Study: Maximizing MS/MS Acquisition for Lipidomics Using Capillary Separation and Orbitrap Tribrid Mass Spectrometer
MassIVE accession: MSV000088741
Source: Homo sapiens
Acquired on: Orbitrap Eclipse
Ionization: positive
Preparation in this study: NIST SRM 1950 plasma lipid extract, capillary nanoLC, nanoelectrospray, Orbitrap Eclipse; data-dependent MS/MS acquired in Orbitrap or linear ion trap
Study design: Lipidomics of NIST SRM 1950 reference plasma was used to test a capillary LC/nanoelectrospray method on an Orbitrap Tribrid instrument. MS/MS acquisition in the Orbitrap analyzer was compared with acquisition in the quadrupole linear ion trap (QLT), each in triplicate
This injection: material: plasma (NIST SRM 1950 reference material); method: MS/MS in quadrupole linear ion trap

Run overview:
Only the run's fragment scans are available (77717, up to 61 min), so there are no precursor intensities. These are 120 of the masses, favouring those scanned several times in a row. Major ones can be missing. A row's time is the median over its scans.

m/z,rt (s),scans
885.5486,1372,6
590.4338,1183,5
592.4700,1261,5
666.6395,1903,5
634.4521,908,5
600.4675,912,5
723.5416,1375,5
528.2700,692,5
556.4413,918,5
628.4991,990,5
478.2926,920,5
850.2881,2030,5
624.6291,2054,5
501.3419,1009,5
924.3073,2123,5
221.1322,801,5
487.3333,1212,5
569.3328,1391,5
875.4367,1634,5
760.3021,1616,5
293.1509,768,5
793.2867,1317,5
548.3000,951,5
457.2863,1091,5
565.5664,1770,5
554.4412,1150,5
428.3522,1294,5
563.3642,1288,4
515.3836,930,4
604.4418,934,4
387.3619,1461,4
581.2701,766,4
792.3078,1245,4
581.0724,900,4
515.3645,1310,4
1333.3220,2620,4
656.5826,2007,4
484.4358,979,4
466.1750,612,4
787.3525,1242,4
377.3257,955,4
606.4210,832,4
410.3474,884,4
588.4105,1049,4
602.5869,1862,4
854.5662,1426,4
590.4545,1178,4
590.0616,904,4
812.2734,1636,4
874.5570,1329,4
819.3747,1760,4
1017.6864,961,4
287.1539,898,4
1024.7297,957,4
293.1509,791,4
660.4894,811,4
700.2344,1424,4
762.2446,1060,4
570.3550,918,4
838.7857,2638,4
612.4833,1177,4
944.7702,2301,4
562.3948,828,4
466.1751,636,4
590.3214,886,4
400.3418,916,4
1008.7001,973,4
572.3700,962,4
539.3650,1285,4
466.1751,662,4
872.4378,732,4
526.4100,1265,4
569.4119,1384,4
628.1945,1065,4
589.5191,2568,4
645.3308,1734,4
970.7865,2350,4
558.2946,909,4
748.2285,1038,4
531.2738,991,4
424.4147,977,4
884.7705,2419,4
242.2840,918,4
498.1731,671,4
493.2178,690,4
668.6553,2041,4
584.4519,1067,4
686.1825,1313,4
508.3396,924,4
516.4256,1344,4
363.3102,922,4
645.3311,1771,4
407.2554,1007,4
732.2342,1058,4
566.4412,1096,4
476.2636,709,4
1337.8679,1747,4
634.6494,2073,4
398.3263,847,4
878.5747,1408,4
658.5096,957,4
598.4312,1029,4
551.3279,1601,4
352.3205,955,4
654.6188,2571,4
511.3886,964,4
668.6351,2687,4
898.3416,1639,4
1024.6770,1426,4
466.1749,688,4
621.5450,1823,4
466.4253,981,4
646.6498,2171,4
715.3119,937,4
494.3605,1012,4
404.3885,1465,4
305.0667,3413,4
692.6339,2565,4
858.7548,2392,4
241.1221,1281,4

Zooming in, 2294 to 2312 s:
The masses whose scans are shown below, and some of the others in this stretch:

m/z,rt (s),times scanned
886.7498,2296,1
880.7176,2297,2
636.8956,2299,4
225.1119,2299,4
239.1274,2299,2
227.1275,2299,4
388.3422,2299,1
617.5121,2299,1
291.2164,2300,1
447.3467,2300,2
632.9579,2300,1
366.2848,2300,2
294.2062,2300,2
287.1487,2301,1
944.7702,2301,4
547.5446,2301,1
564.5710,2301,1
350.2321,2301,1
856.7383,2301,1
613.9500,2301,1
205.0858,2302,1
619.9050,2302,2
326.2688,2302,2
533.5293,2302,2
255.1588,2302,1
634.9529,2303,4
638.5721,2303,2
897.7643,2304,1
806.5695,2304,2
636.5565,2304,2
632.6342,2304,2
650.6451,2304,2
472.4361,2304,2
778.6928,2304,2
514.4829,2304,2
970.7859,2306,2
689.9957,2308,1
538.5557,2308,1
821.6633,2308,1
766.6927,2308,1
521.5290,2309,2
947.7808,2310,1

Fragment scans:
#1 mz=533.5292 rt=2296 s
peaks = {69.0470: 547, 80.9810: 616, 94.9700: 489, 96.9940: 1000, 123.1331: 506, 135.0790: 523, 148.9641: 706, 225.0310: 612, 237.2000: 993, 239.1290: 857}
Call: Tentative composition C36H69O2+. A better scan would help confirm this. Much of the strong signal is not assigned to this ion.

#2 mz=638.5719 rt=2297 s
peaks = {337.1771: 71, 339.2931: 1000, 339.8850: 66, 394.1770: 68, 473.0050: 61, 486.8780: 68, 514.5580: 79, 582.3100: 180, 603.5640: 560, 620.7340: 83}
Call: Tentative composition C39H76NO5+.

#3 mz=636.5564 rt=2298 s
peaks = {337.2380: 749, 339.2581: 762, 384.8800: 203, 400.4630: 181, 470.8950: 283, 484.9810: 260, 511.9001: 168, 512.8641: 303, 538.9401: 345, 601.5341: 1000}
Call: Tentative composition C39H74NO5+. Much of the strong signal is not assigned to this ion.

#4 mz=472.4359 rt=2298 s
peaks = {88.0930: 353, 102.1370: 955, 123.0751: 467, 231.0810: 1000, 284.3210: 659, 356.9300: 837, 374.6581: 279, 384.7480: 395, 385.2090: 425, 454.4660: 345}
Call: Tentative composition C28H58NO4+. Much of the strong signal is not assigned to this ion.

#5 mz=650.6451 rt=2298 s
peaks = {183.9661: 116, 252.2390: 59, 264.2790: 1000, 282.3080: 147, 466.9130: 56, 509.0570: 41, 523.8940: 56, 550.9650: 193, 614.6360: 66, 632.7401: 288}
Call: Tentative composition C42H84NO3+.

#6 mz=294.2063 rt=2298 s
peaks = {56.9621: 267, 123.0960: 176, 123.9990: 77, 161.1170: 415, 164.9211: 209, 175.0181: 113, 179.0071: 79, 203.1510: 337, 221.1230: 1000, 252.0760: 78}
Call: Tentative composition C17H28NO3+. Much of the strong signal is not assigned to this ion.

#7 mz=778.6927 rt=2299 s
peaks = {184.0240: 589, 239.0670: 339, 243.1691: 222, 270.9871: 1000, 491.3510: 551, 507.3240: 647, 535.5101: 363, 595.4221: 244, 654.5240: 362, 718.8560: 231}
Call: Tentative composition C48H92NO6+. A better scan would help confirm this. Much of the strong signal is not assigned to this ion.

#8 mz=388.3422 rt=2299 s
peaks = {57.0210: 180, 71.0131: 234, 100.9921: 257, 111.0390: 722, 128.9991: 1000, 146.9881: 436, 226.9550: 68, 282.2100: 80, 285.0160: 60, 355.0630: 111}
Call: Tentative composition C22H46NO4+. Much of the strong signal is not assigned to this ion.

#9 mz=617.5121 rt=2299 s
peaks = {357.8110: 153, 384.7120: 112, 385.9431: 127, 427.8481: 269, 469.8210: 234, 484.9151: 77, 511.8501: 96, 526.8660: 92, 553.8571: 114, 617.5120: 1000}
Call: Likely inorganic or metal-containing ion.

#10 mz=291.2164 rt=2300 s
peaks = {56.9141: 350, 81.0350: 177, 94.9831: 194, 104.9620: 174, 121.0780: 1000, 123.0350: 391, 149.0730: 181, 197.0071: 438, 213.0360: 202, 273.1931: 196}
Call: No formula scored well. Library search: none.

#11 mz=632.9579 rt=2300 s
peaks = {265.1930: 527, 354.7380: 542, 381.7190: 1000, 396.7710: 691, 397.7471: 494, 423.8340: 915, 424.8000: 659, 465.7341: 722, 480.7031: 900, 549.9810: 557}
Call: Likely inorganic or metal-containing ion.

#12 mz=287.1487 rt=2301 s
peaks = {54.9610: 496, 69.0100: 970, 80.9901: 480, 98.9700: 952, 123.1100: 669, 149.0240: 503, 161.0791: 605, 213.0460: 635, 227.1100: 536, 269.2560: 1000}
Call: No formula scored well. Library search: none.

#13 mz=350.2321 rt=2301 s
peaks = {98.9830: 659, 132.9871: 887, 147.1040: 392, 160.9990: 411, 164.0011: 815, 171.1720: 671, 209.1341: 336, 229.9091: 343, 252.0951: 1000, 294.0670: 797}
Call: Tentative composition C20H32NO4+. A better scan would help confirm this. Much of the strong signal is not assigned to this ion.

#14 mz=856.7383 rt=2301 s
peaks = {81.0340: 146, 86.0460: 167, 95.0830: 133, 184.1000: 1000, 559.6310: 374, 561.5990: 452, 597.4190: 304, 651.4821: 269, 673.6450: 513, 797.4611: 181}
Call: Tentative composition C54H98NO6+.

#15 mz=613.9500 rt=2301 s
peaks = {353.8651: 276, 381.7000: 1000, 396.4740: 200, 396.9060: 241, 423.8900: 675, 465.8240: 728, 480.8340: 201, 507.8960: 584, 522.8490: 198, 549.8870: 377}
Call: Likely inorganic or metal-containing ion.

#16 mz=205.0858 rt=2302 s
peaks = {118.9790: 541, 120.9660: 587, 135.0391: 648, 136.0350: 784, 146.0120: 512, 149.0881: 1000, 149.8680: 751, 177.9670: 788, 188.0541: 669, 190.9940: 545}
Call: Losses from the precursor: C3H9N to 146.0120. No formula scored well. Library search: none.

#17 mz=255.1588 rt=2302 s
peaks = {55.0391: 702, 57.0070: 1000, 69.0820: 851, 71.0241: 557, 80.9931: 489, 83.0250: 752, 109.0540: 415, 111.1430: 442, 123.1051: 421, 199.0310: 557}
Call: No formula scored well. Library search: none.

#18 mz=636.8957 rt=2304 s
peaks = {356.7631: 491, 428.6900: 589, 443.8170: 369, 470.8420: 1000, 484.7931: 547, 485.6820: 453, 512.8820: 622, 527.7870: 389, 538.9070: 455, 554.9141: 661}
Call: Likely inorganic or metal-containing ion.

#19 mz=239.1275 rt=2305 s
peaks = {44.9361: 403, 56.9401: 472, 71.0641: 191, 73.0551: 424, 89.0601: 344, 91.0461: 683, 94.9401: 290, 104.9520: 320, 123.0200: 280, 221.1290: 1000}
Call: No formula scored well. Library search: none.

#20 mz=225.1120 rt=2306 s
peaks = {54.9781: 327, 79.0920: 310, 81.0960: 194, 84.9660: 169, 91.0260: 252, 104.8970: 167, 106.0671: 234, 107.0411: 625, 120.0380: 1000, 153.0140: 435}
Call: The ion is C12H17O4+. A better scan would help confirm this. Much of the strong signal is not assigned to this ion.

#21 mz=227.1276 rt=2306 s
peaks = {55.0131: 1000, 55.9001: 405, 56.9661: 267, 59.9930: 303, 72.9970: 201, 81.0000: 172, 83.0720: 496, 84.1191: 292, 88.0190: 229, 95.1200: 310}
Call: The ion is C12H19O4+. A better scan would help confirm this. Much of the strong signal is not assigned to this ion.

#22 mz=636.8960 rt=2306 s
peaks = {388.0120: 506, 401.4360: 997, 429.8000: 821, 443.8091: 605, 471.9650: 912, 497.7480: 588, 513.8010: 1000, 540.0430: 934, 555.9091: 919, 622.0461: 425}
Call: Likely inorganic or metal-containing ion.

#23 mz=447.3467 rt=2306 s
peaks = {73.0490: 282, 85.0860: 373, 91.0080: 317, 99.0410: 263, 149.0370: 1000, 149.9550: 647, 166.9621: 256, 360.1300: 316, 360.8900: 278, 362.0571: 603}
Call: Tentative composition C28H47O4+. Much of the strong signal is not assigned to this ion.

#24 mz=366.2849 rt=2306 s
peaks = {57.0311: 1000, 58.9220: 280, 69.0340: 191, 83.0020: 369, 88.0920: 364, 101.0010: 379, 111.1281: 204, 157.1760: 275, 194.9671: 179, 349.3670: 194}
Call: No formula scored well. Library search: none.

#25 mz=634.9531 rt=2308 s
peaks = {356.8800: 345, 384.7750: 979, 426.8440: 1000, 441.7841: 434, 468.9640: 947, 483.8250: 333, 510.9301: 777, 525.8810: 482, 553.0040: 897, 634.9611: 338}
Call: Likely inorganic or metal-containing ion.

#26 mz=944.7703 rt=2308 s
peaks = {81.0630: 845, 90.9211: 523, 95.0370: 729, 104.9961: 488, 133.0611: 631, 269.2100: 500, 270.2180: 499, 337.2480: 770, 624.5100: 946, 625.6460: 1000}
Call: The ion is C61H102NO6+.

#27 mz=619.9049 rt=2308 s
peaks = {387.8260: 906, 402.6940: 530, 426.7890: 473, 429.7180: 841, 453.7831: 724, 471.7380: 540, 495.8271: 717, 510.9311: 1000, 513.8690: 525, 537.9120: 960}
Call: Likely inorganic or metal-containing ion.

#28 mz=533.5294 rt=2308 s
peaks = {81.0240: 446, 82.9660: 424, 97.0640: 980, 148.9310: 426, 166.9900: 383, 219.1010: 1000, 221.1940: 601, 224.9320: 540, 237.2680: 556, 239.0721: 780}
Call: Tentative composition C36H69O2+. Much of the strong signal is not assigned to this ion.

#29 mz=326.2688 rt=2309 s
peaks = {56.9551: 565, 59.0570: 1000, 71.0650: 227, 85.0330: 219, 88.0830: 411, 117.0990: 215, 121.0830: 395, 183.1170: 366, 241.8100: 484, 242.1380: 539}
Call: Tentative composition C19H36NO3+. Much of the strong signal is not assigned to this ion.

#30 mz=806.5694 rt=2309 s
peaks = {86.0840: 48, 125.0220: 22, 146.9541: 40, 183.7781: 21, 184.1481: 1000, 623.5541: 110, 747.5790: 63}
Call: Tentative composition C46H81NO8P+. Much of the strong signal is not assigned to this ion.

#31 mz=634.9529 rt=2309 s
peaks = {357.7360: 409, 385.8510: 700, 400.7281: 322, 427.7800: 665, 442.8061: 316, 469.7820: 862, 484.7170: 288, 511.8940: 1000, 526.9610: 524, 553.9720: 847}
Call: Likely inorganic or metal-containing ion.

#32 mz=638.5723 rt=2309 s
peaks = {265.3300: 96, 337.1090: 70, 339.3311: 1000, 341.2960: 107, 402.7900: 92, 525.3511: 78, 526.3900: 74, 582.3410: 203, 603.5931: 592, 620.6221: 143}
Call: Tentative composition C39H76NO5+. A better scan would help confirm this. Much of the strong signal is not assigned to this ion.

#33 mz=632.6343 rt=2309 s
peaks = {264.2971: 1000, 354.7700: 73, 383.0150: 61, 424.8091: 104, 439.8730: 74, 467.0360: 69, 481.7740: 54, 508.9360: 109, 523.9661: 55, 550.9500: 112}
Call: Tentative composition C42H82NO2+. Another ion of the same compound would help confirm this. Much of the strong signal is not assigned to this ion.

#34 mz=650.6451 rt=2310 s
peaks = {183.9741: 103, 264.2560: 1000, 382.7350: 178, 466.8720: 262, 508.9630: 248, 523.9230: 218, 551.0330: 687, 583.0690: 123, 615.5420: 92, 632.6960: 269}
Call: Tentative composition C42H84NO3+. A better scan would help confirm this. Much of the strong signal is not assigned to this ion.

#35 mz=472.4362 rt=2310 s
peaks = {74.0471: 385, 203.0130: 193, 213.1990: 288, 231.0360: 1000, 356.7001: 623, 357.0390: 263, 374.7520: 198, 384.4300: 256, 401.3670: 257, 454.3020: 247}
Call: Tentative composition C28H58NO4+. Much of the strong signal is not assigned to this ion.

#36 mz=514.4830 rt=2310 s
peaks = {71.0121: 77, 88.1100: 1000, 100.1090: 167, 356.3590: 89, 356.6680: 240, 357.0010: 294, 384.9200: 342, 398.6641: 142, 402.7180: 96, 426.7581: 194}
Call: Tentative composition C31H64NO4+. Much of the strong signal is not assigned to this ion.

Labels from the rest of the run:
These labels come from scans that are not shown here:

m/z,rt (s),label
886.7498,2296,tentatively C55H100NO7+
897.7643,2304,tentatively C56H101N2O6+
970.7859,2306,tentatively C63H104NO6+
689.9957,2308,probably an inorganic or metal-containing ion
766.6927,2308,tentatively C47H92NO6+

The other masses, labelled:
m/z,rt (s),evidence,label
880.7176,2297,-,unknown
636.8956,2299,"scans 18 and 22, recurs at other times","probably an inorganic or metal-containing ion (perhaps background, or a peak's tail)"
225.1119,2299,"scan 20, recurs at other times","probably C12H17O4+ (the spectrum may be mixed) (perhaps background, or a peak's tail)"
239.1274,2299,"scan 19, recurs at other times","unknown (perhaps background, or a peak's tail)"
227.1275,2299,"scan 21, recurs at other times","probably C12H19O4+ (the spectrum may be mixed) (perhaps background, or a peak's tail)"
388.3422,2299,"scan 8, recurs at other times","tentatively C22H46NO4+ (the spectrum may be mixed) (perhaps background, or a peak's tail)"
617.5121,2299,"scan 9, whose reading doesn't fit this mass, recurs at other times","unknown (perhaps background, or a peak's tail)"
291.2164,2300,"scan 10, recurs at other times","unknown (perhaps background, or a peak's tail)"
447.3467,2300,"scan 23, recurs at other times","tentatively C28H47O4+ (the spectrum may be mixed) (perhaps background, or a peak's tail)"
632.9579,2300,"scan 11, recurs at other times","probably an inorganic or metal-containing ion (perhaps background, or a peak's tail)"
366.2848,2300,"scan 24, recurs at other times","unknown (perhaps background, or a peak's tail)"
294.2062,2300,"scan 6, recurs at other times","tentatively C17H28NO3+ (the spectrum may be mixed) (perhaps background, or a peak's tail)"
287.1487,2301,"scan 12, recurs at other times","unknown (perhaps background, or a peak's tail)"
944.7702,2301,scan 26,probably C61H102NO6+
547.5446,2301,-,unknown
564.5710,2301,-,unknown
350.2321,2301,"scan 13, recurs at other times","tentatively C20H32NO4+ (the spectrum may be mixed) (perhaps background, or a peak's tail)"
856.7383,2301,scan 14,tentatively C54H98NO6+
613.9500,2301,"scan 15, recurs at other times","probably an inorganic or metal-containing ion (perhaps background, or a peak's tail)"
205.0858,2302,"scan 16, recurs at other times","unknown (perhaps background, or a peak's tail)"
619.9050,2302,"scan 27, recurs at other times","probably an inorganic or metal-containing ion (perhaps background, or a peak's tail)"
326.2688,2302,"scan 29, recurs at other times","tentatively C19H36NO3+ (the spectrum may be mixed) (perhaps background, or a peak's tail)"
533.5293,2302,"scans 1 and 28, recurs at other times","tentatively C36H69O2+ (the spectrum may be mixed) (perhaps background, or a peak's tail)"
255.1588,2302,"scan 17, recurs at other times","unknown (perhaps background, or a peak's tail)"
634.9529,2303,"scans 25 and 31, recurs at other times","probably an inorganic or metal-containing ion (perhaps background, or a peak's tail)"
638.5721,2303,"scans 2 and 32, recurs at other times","tentatively C39H76NO5+ (perhaps background, or a peak's tail)"
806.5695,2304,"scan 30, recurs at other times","tentatively C46H81NO8P+ (the spectrum may be mixed) (perhaps background, or a peak's tail)"
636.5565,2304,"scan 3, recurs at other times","tentatively C39H74NO5+ (the spectrum may be mixed) (perhaps background, or a peak's tail)"
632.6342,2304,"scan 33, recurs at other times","tentatively C42H82NO2+ (the spectrum may be mixed) (perhaps background, or a peak's tail)"
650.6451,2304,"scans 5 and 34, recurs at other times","tentatively C42H84NO3+ (perhaps background, or a peak's tail)"
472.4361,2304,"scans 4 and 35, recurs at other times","tentatively C28H58NO4+ (the spectrum may be mixed) (perhaps background, or a peak's tail)"
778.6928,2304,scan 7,tentatively C48H92NO6+ (the spectrum may be mixed)
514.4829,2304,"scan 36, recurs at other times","tentatively C31H64NO4+ (the spectrum may be mixed) (perhaps background, or a peak's tail)"
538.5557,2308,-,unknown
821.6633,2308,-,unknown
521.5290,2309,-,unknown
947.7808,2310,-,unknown